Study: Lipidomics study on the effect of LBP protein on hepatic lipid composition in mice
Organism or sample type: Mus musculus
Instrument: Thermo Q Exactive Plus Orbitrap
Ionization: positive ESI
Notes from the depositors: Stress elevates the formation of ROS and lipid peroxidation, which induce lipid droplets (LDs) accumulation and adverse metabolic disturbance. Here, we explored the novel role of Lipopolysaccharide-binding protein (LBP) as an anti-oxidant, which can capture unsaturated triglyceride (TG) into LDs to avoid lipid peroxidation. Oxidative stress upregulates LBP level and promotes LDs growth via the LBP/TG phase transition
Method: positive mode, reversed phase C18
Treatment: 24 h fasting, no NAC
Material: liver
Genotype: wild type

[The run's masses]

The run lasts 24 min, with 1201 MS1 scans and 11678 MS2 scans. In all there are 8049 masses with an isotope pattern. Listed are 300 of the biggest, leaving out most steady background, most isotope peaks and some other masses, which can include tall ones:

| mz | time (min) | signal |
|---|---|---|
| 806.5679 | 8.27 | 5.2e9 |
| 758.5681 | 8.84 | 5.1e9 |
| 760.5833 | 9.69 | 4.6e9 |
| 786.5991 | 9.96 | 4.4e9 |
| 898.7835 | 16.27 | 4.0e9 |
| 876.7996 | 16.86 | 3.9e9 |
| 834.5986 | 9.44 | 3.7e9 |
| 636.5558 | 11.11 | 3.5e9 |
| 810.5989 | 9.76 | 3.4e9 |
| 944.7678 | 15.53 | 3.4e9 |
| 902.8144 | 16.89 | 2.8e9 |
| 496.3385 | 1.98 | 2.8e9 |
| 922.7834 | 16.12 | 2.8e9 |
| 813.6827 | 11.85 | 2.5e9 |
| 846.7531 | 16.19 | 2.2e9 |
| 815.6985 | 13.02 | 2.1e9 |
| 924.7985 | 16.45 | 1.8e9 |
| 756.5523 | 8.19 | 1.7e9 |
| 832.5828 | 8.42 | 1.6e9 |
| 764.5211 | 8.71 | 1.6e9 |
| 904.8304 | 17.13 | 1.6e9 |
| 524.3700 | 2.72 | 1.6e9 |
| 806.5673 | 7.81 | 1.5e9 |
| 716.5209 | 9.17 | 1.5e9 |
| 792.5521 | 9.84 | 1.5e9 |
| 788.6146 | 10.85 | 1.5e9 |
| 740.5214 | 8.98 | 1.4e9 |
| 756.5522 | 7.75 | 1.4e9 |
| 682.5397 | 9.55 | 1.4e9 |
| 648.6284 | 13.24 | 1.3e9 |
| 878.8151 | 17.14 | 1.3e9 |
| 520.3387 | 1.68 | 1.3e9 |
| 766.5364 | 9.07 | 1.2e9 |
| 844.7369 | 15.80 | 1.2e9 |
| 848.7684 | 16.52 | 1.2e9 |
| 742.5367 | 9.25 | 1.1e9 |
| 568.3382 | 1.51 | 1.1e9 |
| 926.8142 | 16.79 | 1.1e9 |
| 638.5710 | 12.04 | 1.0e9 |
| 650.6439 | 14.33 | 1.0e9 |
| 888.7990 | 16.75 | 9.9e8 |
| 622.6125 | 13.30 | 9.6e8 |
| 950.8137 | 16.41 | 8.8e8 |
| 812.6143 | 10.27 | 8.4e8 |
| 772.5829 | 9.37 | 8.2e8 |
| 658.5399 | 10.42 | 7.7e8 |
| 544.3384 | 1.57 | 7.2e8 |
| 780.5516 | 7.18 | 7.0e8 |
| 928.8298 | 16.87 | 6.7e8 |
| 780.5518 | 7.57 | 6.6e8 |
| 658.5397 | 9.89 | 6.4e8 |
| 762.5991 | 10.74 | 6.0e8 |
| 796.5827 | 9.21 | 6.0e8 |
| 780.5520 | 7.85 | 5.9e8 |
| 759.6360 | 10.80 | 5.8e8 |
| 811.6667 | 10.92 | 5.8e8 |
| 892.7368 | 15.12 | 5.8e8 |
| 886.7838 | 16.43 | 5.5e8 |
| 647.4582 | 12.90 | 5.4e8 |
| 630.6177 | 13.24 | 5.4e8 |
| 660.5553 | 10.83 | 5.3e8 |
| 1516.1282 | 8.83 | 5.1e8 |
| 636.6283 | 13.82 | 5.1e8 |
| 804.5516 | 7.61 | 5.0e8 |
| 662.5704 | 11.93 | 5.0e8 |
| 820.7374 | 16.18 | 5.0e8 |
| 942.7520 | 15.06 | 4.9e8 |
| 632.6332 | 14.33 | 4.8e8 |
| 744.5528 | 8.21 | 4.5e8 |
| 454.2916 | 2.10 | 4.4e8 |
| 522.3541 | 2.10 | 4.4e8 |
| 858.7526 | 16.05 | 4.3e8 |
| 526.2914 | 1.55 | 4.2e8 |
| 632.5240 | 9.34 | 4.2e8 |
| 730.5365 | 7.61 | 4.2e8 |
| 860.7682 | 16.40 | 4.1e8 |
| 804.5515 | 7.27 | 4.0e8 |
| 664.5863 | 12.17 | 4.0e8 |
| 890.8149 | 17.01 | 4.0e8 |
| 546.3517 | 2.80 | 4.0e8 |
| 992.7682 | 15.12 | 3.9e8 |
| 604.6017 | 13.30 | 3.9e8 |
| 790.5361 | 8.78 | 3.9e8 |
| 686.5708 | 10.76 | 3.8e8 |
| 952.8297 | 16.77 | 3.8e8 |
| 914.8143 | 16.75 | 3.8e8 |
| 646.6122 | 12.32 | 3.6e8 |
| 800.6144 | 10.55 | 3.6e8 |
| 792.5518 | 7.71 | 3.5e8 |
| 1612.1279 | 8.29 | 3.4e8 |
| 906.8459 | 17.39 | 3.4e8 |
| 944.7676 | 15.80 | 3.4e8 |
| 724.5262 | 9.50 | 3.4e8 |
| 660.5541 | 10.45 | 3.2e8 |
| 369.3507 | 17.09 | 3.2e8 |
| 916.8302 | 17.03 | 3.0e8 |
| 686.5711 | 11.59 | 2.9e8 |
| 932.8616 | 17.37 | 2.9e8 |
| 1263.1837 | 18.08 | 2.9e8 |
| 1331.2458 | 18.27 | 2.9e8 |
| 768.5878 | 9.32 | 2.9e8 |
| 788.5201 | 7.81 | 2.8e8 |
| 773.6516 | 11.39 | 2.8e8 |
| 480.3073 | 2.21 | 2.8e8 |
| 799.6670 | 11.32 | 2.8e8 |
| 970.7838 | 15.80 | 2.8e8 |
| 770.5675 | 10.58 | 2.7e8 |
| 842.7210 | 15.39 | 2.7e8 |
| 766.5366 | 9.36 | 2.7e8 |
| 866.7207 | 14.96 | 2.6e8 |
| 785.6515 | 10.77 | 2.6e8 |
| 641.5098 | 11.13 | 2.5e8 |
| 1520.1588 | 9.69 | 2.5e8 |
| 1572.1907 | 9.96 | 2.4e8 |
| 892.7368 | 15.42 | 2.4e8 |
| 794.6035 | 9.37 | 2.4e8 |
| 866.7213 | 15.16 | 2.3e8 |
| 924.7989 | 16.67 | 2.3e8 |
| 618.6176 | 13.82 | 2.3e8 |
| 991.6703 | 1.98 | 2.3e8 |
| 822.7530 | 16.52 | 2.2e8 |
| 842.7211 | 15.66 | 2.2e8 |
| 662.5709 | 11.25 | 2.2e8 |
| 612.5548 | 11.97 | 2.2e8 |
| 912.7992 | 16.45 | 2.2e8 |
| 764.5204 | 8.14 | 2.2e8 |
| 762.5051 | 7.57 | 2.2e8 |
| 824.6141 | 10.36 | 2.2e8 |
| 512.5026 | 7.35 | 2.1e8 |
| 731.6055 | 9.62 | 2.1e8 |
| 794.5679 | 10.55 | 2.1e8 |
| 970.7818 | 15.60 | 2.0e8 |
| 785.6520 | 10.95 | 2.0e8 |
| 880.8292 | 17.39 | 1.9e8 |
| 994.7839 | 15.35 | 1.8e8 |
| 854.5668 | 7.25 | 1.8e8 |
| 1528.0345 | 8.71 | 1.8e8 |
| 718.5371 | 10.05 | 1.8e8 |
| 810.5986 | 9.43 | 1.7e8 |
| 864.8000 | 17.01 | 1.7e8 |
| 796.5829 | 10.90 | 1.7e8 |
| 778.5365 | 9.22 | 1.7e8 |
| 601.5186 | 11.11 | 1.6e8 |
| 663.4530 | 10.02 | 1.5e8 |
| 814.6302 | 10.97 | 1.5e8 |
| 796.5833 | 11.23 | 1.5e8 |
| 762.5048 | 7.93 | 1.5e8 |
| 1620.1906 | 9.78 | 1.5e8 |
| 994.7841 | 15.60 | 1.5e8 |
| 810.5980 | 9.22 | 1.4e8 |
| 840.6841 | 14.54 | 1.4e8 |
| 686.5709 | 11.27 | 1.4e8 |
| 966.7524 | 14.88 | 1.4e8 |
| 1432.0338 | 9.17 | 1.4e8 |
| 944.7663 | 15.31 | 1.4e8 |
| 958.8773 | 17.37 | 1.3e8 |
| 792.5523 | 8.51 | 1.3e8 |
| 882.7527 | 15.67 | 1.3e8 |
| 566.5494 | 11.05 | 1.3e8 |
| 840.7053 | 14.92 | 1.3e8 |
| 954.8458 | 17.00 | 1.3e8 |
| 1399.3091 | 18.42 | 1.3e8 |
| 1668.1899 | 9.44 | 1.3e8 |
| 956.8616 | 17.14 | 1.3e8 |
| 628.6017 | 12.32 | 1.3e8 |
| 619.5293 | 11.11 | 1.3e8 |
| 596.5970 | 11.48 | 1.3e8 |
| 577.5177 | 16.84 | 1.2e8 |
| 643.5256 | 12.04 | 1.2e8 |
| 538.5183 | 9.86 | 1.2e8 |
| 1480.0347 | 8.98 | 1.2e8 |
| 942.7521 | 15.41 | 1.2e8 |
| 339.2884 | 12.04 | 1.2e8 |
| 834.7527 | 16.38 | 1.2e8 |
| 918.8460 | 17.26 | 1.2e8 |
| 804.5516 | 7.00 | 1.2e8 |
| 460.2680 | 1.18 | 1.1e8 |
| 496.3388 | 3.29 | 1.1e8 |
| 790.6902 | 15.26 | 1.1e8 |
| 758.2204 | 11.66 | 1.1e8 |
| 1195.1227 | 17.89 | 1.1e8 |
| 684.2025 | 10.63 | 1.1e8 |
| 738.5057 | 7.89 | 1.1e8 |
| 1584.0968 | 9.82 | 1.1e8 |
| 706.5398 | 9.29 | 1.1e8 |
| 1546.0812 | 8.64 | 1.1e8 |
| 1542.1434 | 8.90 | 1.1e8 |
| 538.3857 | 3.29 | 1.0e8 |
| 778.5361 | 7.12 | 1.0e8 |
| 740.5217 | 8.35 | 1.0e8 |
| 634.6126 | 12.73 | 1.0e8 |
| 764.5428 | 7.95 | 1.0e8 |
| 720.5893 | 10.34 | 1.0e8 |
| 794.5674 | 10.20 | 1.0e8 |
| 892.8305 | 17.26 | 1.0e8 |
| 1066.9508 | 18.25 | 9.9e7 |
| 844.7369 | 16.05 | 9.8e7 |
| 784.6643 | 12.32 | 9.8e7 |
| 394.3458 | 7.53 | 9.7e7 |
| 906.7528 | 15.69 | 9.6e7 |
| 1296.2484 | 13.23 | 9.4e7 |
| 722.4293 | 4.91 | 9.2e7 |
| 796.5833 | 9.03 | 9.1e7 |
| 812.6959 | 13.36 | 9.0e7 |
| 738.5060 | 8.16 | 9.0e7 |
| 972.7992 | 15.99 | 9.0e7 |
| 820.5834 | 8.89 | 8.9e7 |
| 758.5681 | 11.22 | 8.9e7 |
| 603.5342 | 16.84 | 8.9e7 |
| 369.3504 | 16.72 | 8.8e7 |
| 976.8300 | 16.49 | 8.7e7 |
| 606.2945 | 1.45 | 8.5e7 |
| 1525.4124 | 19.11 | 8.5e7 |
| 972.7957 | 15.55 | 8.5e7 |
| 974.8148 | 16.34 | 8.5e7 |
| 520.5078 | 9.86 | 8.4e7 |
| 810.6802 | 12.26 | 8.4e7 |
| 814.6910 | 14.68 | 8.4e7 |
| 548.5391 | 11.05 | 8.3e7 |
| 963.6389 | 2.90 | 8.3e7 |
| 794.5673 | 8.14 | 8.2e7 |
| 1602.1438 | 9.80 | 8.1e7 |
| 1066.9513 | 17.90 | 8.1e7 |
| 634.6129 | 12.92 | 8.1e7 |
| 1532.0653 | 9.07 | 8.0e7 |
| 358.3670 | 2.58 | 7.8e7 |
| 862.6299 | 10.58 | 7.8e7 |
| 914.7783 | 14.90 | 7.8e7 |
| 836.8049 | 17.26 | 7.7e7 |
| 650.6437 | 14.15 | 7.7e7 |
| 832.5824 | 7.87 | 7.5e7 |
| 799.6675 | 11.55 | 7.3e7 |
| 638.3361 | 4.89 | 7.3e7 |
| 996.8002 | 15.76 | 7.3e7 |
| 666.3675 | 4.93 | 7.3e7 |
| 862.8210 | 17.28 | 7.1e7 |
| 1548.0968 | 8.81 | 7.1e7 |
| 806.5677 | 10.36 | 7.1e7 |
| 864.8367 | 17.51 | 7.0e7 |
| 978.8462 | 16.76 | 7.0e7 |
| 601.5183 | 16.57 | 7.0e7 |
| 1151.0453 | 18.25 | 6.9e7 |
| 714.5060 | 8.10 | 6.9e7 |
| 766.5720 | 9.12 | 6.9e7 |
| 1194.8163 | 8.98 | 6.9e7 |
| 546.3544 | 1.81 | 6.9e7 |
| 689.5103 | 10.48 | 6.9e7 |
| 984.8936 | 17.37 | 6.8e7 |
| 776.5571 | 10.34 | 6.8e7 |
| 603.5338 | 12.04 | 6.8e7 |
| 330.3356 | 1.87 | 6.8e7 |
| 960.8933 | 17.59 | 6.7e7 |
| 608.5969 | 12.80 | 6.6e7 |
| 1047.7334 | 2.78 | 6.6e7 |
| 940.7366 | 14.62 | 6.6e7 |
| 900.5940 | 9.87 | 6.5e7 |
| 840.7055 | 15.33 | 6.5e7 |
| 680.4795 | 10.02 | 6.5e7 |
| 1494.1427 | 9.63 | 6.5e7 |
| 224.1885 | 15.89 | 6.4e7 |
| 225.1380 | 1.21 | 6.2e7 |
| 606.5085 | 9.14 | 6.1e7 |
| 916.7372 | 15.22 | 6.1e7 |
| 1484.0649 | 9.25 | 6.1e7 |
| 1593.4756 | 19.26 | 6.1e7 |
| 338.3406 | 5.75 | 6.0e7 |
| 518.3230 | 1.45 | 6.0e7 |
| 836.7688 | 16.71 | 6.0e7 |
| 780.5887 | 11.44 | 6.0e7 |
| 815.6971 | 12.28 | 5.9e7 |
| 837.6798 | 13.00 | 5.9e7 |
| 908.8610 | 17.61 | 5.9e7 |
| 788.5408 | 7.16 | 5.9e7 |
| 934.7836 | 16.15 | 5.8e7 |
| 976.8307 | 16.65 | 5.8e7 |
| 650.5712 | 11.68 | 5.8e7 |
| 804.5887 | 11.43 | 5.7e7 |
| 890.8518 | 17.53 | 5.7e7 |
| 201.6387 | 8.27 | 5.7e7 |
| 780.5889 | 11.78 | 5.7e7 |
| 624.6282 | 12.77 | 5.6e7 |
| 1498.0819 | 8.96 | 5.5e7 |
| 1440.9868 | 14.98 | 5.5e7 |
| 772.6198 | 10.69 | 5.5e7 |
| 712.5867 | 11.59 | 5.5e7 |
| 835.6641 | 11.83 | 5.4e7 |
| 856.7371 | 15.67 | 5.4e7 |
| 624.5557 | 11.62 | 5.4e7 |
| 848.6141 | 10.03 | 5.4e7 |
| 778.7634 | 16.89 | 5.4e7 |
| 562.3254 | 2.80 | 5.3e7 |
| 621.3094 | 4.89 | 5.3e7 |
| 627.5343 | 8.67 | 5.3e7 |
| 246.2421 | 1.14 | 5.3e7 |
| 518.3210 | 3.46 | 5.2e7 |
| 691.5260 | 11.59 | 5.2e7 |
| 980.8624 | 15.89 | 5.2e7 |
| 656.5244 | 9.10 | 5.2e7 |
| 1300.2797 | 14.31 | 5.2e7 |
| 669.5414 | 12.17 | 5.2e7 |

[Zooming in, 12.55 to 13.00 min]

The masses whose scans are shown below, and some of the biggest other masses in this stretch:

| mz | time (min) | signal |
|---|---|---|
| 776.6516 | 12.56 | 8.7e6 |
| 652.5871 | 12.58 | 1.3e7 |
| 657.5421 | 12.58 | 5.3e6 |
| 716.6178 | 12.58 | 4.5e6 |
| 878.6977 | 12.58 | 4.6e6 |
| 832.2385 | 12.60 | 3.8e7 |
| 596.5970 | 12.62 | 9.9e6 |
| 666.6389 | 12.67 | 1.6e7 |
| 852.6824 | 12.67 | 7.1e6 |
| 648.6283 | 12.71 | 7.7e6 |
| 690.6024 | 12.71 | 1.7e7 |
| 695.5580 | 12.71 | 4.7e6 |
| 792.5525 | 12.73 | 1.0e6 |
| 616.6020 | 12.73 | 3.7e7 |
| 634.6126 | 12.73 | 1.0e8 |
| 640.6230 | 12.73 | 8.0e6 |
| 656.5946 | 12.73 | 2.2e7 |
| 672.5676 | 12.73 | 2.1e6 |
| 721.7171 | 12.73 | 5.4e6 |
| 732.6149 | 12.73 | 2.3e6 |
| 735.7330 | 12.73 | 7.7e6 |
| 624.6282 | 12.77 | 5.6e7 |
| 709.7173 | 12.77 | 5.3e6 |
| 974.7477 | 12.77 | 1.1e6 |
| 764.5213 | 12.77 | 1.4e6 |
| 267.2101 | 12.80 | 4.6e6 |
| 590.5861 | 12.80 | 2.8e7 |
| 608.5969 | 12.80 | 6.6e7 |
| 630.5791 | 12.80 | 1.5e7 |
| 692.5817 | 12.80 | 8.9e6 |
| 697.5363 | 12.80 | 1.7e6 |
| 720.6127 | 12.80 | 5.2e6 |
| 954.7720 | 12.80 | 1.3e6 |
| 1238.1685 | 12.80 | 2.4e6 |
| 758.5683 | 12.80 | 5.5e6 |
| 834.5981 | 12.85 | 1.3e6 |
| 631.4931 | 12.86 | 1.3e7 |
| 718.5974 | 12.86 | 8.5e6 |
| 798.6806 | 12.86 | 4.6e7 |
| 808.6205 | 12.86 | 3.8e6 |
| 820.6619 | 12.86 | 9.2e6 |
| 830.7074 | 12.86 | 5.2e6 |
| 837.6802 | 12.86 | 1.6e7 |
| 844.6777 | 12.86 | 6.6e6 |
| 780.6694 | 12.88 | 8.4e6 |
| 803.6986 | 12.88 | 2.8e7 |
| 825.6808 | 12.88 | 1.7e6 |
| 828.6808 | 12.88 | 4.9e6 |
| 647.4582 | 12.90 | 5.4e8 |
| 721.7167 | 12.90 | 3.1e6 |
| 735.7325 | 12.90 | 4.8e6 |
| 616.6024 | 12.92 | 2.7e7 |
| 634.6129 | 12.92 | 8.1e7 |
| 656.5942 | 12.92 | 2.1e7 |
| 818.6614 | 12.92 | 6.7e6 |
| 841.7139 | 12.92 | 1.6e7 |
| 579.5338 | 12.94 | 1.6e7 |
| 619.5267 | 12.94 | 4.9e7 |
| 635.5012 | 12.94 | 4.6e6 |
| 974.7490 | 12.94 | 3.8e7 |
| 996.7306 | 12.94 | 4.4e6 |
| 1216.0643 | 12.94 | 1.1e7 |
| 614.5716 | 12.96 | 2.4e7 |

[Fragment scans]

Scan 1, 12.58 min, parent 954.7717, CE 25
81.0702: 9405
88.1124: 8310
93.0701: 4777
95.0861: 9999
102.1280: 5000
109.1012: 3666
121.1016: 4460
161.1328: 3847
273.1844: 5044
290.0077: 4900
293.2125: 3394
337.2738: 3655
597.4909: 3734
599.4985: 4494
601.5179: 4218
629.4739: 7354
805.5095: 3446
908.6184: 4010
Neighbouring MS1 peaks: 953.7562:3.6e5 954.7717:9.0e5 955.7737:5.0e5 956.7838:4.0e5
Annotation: Ion formula probably C59H104NO8+. This scan alone may not settle the call. Estimated probability 0.80.
Fragment ions: 81.0702 = C6H9+; 93.0701 = C7H9+; 95.0861 = C7H11+; 109.1012 = C8H13+; 121.1016 = C9H13+; 161.1328 = C12H17+; 273.1844 = C18H25O2+; 293.2125 = C18H29O3+; 337.2738 = C21H37O3+; 597.4909 = C39H65O4+; 601.5179 = C39H69O4+

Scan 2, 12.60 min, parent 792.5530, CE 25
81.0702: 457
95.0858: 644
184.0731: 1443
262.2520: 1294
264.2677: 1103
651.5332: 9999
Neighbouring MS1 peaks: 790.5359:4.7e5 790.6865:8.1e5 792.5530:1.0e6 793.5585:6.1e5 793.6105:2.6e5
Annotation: The ion is C45H79NO8P+.

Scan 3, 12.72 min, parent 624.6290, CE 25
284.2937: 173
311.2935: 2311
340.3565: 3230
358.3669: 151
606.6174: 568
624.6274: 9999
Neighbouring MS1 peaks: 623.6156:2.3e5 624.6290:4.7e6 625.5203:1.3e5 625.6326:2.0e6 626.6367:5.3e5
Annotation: C40H82NO3+; most likely C40H81NO3 as [M+H]+. No structure assigned. Estimated probability 0.96.
Fragment ions: 340.3565 = C22H46NO+; 358.3669 = C22H48NO2+; 606.6174 = C40H80NO2+ (H2O lost); 624.6274 = C40H82NO3+ precursor

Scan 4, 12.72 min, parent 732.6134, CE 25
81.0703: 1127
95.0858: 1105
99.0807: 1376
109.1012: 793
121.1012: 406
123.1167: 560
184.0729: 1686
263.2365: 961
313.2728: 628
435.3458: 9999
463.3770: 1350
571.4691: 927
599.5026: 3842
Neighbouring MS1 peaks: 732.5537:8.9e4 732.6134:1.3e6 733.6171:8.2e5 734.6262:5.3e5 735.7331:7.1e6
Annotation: triacylglycerol; TG 42:4; C45H78O6; [M+NH4]+.
Fragment ions: 81.0703 = C6H9+; 95.0858 = C7H11+; 99.0807 = C6H11O+; 109.1012 = C8H13+; 121.1012 = C9H13+; 123.1167 = C9H15+; 263.2365 = C18H31O+; 313.2728 = C19H37O3+; 435.3458 = C27H47O4+; 463.3770 = C29H51O4+; 599.5026 = C39H67O4+

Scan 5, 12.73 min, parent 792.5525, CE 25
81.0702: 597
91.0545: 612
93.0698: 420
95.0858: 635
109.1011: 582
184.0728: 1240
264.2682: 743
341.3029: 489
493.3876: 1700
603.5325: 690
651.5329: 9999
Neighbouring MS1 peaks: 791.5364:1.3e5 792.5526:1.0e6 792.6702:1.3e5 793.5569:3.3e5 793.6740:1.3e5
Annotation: The ion is C45H79NO8P+.

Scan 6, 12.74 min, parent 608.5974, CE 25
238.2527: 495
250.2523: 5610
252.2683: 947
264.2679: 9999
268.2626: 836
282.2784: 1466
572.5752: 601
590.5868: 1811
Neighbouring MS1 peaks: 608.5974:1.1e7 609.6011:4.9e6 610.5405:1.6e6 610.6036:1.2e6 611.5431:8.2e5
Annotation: [M+H]+ of Cer 39:1;O2, C39H77NO3 (rule-based lipid annotation). Sum composition; the individual chains are not resolved.
Fragment ions: 238.2527 = C16H32N+; 250.2523 = C17H32N+; 252.2683 = C17H34N+; 264.2679 = C18H34N+; 282.2784 = C18H36NO+; 572.5752 = C39H74NO+ (2 H2O lost); 590.5868 = C39H76NO2+ (H2O lost)

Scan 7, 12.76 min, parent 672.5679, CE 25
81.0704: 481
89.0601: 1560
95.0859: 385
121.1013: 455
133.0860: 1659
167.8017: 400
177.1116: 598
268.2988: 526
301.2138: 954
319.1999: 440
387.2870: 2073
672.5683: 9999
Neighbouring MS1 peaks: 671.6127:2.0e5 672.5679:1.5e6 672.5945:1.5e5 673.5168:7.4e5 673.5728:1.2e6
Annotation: Ion formula probably C41H79KNO3+. This ion alone may not settle the call.

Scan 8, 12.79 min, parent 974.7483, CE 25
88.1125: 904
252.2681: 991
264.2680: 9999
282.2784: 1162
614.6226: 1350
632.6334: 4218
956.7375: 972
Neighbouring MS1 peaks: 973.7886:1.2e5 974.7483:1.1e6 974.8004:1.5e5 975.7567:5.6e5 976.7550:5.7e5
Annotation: Tentative: Hex2Cer 18:1;O2/24:0 (C54H103NO13, [M+H]+). Compound class: dihexosylceramide.
Fragment ions: 252.2681 = C17H34N+; 264.2680 = C18H34N+; 282.2784 = C18H36NO+; 614.6226 = C42H80NO+; 632.6334 = C42H82NO2+; 956.7375 = C54H102NO12+ (H2O lost)

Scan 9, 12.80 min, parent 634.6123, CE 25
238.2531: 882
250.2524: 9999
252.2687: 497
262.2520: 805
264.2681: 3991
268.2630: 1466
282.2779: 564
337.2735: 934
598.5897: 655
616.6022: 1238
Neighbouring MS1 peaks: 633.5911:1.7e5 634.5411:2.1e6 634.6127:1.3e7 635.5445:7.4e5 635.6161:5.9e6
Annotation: Comes out with scan 7, and the two masses fit one molecule, C41H79NO3, as [M+K]+ there and [M+H]+ here. [M+H]+ of Cer 41:2;O2, C41H79NO3 (rule-based lipid annotation).
Fragment ions: 238.2531 = C16H32N+; 250.2524 = C17H32N+; 252.2687 = C17H34N+; 264.2681 = C18H34N+; 268.2630 = C17H34NO+; 337.2735 = C21H37O3+; 616.6022 = C41H78NO2+ (H2O lost)

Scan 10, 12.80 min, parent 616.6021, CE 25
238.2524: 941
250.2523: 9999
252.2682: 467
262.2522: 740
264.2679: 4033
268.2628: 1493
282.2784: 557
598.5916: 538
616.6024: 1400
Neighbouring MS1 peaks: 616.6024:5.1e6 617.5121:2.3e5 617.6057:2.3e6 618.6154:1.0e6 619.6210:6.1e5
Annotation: Appears at about the same time as scan 9, and together they fit one molecule, C41H79NO3, as [M+H]+ there and [M+H-H2O]+ here. So this ion is probably C41H78NO2+.
Fragment ions: 238.2524 = C16H32N+; 250.2523 = C17H32N+; 252.2682 = C17H34N+; 262.2522 = C18H32N+; 264.2679 = C18H34N+; 268.2628 = C17H34NO+; 282.2784 = C18H36NO+; 598.5916 = C41H76NO+ (H2O lost); 616.6024 = C41H78NO2+ precursor

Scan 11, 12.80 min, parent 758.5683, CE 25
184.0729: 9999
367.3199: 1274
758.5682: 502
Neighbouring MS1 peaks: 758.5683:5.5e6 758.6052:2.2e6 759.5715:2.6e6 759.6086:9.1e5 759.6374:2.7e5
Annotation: Level 3: PC 34:2 | C42H80NO8P | [M+H]+.
Fragment ions: 184.0729 = C5H15NO4P+; 367.3199 = C23H43O3+; 758.5682 = C42H81NO8P+ precursor

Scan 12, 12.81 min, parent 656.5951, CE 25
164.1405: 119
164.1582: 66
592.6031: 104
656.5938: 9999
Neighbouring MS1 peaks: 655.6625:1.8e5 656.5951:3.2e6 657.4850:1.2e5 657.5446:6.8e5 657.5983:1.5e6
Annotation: Appears at about the same time as scan 9, and the two masses fit one molecule, C41H79NO3, as [M+H]+ there and [M+Na]+ here. Lipid Cer 41:2;O2 (C41H79NO3, [M+Na]+); chains and positions are not fixed. This ion alone may not settle the call. Estimated probability 0.92.
Fragment ions: 164.1405 = C9H19NNa+; 592.6031 = C39H78NO2+ (C2HNaO lost); 656.5938 = C41H79NNaO3+ precursor

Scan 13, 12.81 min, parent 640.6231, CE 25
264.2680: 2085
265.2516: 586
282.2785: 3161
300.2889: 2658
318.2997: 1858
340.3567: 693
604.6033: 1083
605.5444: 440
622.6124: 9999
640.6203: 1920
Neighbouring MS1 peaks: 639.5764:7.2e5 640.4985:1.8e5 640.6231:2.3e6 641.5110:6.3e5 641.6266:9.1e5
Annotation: Probably Cer 40:0;O3, C40H81NO4, as [M+H]+. Estimated probability 0.76.
Fragment ions: 264.2680 = C18H34N+; 282.2785 = C18H36NO+; 300.2889 = C18H38NO2+; 318.2997 = C18H40NO3+; 340.3567 = C22H46NO+; 604.6033 = C40H78NO2+ (2 H2O lost); 622.6124 = C40H80NO3+ (H2O lost); 640.6203 = C40H82NO4+ precursor

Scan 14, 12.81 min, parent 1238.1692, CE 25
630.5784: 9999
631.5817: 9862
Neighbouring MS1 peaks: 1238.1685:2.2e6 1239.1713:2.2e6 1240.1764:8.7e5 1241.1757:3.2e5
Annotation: Appears at about the same time as scan 6, and the two masses fit one molecule, C39H77NO3, as [M+H]+ there and [2M+Na]+ here. So this ion is probably C78H154N2NaO6+.

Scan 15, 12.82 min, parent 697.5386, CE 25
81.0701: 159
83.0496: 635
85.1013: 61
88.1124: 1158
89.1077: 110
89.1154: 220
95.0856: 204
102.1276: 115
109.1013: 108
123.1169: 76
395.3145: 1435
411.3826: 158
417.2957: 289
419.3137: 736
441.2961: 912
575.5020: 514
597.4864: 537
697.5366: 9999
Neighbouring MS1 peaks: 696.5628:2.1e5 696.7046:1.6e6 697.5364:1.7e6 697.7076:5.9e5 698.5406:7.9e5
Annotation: Small ions: 123.1169 C9H15+, 109.1013 C8H13+, 102.1276 C6H16N+, 95.0856 C7H11+, 89.1077 C4H13N2+, 88.1124 C5H14N+, 83.0496 C5H7O+, 81.0701 C6H9+.

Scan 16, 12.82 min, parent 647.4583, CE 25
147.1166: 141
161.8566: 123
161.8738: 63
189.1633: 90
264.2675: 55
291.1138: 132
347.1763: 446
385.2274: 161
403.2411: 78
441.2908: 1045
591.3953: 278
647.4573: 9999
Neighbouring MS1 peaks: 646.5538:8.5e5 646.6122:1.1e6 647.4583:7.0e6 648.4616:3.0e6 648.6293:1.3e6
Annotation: Tentatively Irgafos 168, CC(C)(C)c1ccc(OP(Oc2ccc(C(C)(C)C)cc2C(C)(C)C)Oc2ccc(C(C)(C)C)cc2C(C)(C)C)c(C(C)(C)C)c1 (C42H63O3P, [M+H]+). Estimated probability 0.61. Class: Benzene and substituted derivatives.
Fragment ions: 147.1166 = C11H15+; 189.1633 = C14H21+; 291.1138 = C16H20O3P+; 347.1763 = C20H28O3P+; 403.2411 = C24H36O3P+; 591.3953 = C38H56O3P+ (C4H8 lost); 647.4573 = C42H64O3P+ precursor
Chance of each structure for C42H63O3P [M+H]+: Irgafos 168, CC(C)(C)c1ccc(OP(Oc2ccc(C(C)(C)C)cc2C(C)(C)C)Oc2ccc(C(C)(C)C)cc2C(C)(C)C)c(C(C)(C)C)c1 61%; tris(3,5-ditert-butylphenyl) phosphite, CC(C)(C)c1cc(OP(Oc2cc(C(C)(C)C)cc(C(C)(C)C)c2)Oc2cc(C(C)(C)C)cc(C(C)(C)C)c2)cc(C(C)(C)C)c1 7%; none of these 32%

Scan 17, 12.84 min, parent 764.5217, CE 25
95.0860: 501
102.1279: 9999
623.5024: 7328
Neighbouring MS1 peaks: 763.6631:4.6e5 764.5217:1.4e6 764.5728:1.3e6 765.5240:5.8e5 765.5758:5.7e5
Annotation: Lipid: PE 38:6 (C43H74NO8P, [M+H]+). Only the total of carbons and double bonds is known.
Fragment ions: 95.0860 = C7H11+; 102.1279 = C6H16N+

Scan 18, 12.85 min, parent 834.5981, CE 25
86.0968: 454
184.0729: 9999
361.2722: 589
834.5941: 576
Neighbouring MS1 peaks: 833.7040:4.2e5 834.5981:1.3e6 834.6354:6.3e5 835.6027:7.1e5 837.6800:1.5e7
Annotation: Lipid: PC 40:6 (C48H84NO8P, [M+H]+).
Fragment ions: 86.0968 = C5H12N+; 184.0729 = C5H15NO4P+; 834.5941 = C48H85NO8P+ precursor

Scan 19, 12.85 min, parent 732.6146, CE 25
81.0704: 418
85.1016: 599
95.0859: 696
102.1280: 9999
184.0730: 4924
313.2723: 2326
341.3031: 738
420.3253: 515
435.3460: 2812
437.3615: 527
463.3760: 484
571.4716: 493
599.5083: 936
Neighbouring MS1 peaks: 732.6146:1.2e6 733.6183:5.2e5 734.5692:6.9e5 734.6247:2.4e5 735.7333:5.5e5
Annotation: The ion is best explained as C45H82NO6+.
Fragment ions: 81.0704 = C6H9+; 85.1016 = C6H13+; 95.0859 = C7H11+; 102.1280 = C6H16N+; 435.3460 = C27H47O4+; 437.3615 = C27H49O4+; 571.4716 = C37H63O4+

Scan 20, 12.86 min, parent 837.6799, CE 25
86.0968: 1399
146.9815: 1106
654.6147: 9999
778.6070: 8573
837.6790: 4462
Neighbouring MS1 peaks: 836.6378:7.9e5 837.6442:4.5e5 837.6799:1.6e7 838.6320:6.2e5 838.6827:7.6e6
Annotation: Probably SM 42:1;O2, C47H95N2O6P, as [M+Na]+. Estimated probability 0.84.
Fragment ions: 86.0968 = C5H12N+; 146.9815 = C2H5NaO4P+; 654.6147 = C42H81NNaO2+; 778.6070 = C44H86NNaO6P+ (C3H9N lost); 837.6790 = C47H95N2NaO6P+ precursor

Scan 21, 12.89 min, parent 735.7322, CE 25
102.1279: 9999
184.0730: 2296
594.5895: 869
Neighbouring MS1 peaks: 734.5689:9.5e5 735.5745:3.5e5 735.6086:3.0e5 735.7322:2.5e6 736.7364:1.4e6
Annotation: Small ions: 102.1279 C6H16N+. Candidate ion formulas, none certain: C47H95N2O3+ 0.18.

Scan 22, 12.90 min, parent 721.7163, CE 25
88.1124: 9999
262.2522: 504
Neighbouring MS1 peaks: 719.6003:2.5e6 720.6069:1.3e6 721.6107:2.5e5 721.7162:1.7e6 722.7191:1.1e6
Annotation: Small ions: 88.1124 C5H14N+. Candidate ion formulas, none certain: C46H93N2O3+ 0.40.

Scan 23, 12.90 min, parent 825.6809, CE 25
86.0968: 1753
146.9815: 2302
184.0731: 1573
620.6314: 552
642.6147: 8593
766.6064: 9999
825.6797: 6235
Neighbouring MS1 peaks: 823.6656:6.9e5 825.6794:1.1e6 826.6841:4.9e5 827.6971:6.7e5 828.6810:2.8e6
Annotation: A weak lead: SM 41:0;O2, C46H95N2O6P, [M+Na]+. Estimated probability 0.65.
Fragment ions: 86.0968 = C5H12N+; 146.9815 = C2H5NaO4P+; 642.6147 = C41H81NNaO2+; 766.6064 = C43H86NNaO6P+ (C3H9N lost); 825.6797 = C46H95N2NaO6P+ precursor

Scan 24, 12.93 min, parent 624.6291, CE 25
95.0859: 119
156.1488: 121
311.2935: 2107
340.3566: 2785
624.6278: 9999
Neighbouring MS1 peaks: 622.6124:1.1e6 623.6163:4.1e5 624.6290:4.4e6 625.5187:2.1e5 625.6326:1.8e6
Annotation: C40H82NO3+; most likely C40H81NO3 as [M+H]+. No structure assigned. Estimated probability 0.95.
Fragment ions: 95.0859 = C7H11+; 340.3566 = C22H46NO+; 624.6278 = C40H82NO3+ precursor

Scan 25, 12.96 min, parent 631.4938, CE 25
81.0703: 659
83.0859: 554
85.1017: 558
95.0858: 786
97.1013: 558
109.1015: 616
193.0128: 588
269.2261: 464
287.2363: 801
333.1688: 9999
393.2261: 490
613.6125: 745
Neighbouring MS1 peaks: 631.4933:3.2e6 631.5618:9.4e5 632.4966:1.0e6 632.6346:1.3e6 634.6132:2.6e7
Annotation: Tentatively tris-decyl benzene-1,2,4-tricarboxylate, CCCCCCCCCCOC(=O)c1ccc(C(=O)OCCCCCCCCCC)c(C(=O)OCCCCCCCCCC)c1 or a related isomer (C39H66O6, [M+H]+). Estimated probability 0.51.
Fragment ions: 81.0703 = C6H9+; 83.0859 = C6H11+; 85.1017 = C6H13+; 95.0858 = C7H11+; 97.1013 = C7H13+; 109.1015 = C8H13+; 193.0128 = C9H5O5+; 269.2261 = C20H29+; 287.2363 = C20H31O+; 333.1688 = C19H25O5+; 393.2261 = C22H33O6+
Chance of each structure for C39H66O6 [M+H]+: tris-decyl benzene-1,2,4-tricarboxylate, CCCCCCCCCCOC(=O)c1ccc(C(=O)OCCCCCCCCCC)c(C(=O)OCCCCCCCCCC)c1 25%; tris(8-methylnonyl) benzene-1,2,4-tricarboxylate, CC(C)CCCCCCCOC(=O)c1ccc(C(=O)OCCCCCCCC(C)C)c(C(=O)OCCCCCCCC(C)C)c1 18%; tris(8-methylnonyl) benzene-1,2,3-tricarboxylate, CC(C)CCCCCCCOC(=O)c1cccc(C(=O)OCCCCCCCC(C)C)c1C(=O)OCCCCCCCC(C)C 5%; tris-decyl benzene-1,2,3-tricarboxylate, CCCCCCCCCCOC(=O)c1cccc(C(=O)OCCCCCCCCCC)c1C(=O)OCCCCCCCCCC 4%; CC(C)CCC(COC(=O)c1ccc(C(=O)OCC(CCC(C)C)C(C)C)c(C(=O)OCC(CCC(C)C)C(C)C)c1)C(C)C 3%; none of these 45%

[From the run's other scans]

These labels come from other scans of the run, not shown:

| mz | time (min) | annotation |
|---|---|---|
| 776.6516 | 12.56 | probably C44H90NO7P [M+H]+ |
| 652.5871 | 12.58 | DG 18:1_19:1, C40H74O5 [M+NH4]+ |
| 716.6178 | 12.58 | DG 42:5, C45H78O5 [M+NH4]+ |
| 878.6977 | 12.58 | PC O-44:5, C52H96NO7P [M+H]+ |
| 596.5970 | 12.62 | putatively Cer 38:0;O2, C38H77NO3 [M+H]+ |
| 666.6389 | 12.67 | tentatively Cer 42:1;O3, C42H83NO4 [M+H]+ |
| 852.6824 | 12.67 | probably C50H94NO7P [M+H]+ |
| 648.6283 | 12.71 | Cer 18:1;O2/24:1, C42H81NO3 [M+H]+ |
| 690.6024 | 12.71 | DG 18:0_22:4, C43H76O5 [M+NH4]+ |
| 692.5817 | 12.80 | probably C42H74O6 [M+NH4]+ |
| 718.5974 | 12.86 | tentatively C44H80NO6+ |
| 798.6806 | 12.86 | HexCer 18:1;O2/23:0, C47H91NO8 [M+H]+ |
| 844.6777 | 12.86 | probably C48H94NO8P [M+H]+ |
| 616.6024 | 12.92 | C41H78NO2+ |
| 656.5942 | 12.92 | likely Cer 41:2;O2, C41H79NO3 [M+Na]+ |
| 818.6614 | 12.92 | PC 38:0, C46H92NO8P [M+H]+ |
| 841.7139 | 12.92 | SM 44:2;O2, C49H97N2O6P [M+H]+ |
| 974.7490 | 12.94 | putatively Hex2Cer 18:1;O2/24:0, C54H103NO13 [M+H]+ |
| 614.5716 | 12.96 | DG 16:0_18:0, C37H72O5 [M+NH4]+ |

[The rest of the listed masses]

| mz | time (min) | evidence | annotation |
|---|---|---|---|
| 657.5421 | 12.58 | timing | probably [M+Na]+ of the molecule that gives 652.5871 (DG 18:1_19:1) |
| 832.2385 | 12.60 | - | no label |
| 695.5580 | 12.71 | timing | probably [M+Na]+ of the molecule that gives 690.6024 (DG 18:0_22:4) |
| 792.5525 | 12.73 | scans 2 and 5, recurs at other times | probably C45H79NO8P+ (perhaps background, or a peak's tail) |
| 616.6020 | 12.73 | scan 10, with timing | probably [M+H-H2O]+ of the molecule that gives 634.6126 (Cer 41:2;O2) |
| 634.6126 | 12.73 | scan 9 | Cer 41:2;O2, C41H79NO3 [M+H]+ |
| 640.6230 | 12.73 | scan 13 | likely Cer 40:0;O3, C40H81NO4 [M+H]+ |
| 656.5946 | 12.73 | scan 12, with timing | probably [M+Na]+ of the molecule that gives 634.6126 (Cer 41:2;O2) |
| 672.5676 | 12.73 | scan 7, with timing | probably [M+K]+ of the molecule that gives 634.6126 (Cer 41:2;O2) |
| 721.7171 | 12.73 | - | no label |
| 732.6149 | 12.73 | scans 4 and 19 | TG 42:4, C45H78O6 [M+NH4]+ |
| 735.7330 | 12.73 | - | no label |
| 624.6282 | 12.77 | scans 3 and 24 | probably C40H81NO3 [M+H]+ |
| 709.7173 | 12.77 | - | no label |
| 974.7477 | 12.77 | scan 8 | tentatively Hex2Cer 18:1;O2/24:0 or an isomer, C54H103NO13 [M+H]+ |
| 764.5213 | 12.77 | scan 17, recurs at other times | PE 38:6, C43H74NO8P [M+H]+ (perhaps background, or a peak's tail) |
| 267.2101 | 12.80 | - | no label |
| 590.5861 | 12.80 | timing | probably [M+H-H2O]+ of the molecule that gives 608.5969 (Cer 39:1;O2) |
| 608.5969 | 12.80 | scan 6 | Cer 39:1;O2, C39H77NO3 [M+H]+ |
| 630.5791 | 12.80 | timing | probably [M+Na]+ of the molecule that gives 608.5969 (Cer 39:1;O2) |
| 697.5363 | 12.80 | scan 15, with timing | probably [M+Na]+ of the molecule that gives 692.5817 (C42H74O6) |
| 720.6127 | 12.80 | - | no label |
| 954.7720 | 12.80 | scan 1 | tentatively C59H104NO8+ |
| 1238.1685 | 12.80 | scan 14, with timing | probably [2M+Na]+ of the molecule that gives 608.5969 (Cer 39:1;O2) |
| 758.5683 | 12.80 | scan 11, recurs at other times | PC 34:2, C42H80NO8P [M+H]+ (perhaps background, or a peak's tail) |
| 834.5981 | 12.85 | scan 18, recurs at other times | PC 40:6, C48H84NO8P [M+H]+ (perhaps background, or a peak's tail) |
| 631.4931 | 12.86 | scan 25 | tentatively tris-decyl benzene-1,2,4-tricarboxylate or an isomer, C39H66O6 [M+H]+ |
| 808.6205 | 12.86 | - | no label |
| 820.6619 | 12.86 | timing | probably [M+Na]+ of the molecule that gives 798.6806 (HexCer 18:1;O2/23:0) |
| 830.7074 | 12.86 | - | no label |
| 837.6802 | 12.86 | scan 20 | likely SM 42:1;O2, C47H95N2O6P [M+Na]+ |
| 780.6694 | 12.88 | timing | probably [M+H-H2O]+ of the molecule that gives 798.6806 (HexCer 18:1;O2/23:0) |
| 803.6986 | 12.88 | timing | probably [M+H]+ of the molecule that gives 825.6808 (tentatively SM 41:0;O2) |
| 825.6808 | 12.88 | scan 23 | tentatively SM 41:0;O2, C46H95N2O6P [M+Na]+ |
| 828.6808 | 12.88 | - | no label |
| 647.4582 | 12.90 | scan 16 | tentatively Irgafos 168, C42H63O3P [M+H]+, usually a lab contaminant |
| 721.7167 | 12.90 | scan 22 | no label |
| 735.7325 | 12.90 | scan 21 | no label |
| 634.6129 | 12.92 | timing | probably [M+H]+ of the molecule that gives 656.5942 (likely Cer 41:2;O2) |
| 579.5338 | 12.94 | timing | probably [M+H-H2O]+ of the molecule that gives 614.5716 (DG 16:0_18:0) |
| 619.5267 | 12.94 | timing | probably [M+Na]+ of the molecule that gives 614.5716 (DG 16:0_18:0) |
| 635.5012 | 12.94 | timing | probably [M+K]+ of the molecule that gives 614.5716 (DG 16:0_18:0) |
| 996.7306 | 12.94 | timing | probably [M+Na]+ of the molecule that gives 974.7490 (putatively Hex2Cer 18:1;O2/24:0) |
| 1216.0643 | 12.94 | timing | probably [2M+Na]+ of the molecule that gives 614.5716 (DG 16:0_18:0) |

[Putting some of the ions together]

- At 12.58 min, 2 masses probably come from one molecule, DG 18:1_19:1 (C40H74O5): 652.5871 [M+NH4]+ and 657.5421 [M+Na]+.
- At 12.71 min, 2 masses probably come from one molecule, DG 18:0_22:4 (C43H76O5): 690.6024 [M+NH4]+ and 695.5580 [M+Na]+.
- At 12.73 min, 4 masses probably come from one molecule, Cer 41:2;O2 (C41H79NO3): 634.6126 [M+H]+, 656.5946 [M+Na]+, 672.5676 [M+K]+ and 616.6020 [M+H-H2O]+.
- At 12.80 min, 4 masses probably come from one molecule, Cer 39:1;O2 (C39H77NO3): 608.5969 [M+H]+, 630.5791 [M+Na]+, 590.5861 [M+H-H2O]+ and 1238.1685 [2M+Na]+.
- At 12.80 min, 2 masses probably come from one molecule, C42H74O6: 692.5817 [M+NH4]+ and 697.5363 [M+Na]+.
- At 12.86 min, 3 masses probably come from one molecule, HexCer 18:1;O2/23:0 (C47H91NO8): 798.6806 [M+H]+, 820.6619 [M+Na]+ and 780.6694 [M+H-H2O]+.
- At 12.88 min, 2 masses probably come from one molecule, tentatively SM 41:0;O2 (C46H95N2O6P): 825.6808 [M+Na]+ and 803.6986 [M+H]+.
- At 12.92 min, 2 masses probably come from one molecule, likely Cer 41:2;O2 (C41H79NO3): 656.5942 [M+Na]+ and 634.6129 [M+H]+.
- At 12.94 min, 2 masses probably come from one molecule, putatively Hex2Cer 18:1;O2/24:0 (C54H103NO13): 974.7490 [M+H]+ and 996.7306 [M+Na]+.
- At 12.96 min, 5 masses probably come from one molecule, DG 16:0_18:0 (C37H72O5): 614.5716 [M+NH4]+, 619.5267 [M+Na]+, 635.5012 [M+K]+, 579.5338 [M+H-H2O]+ and 1216.0643 [2M+Na]+.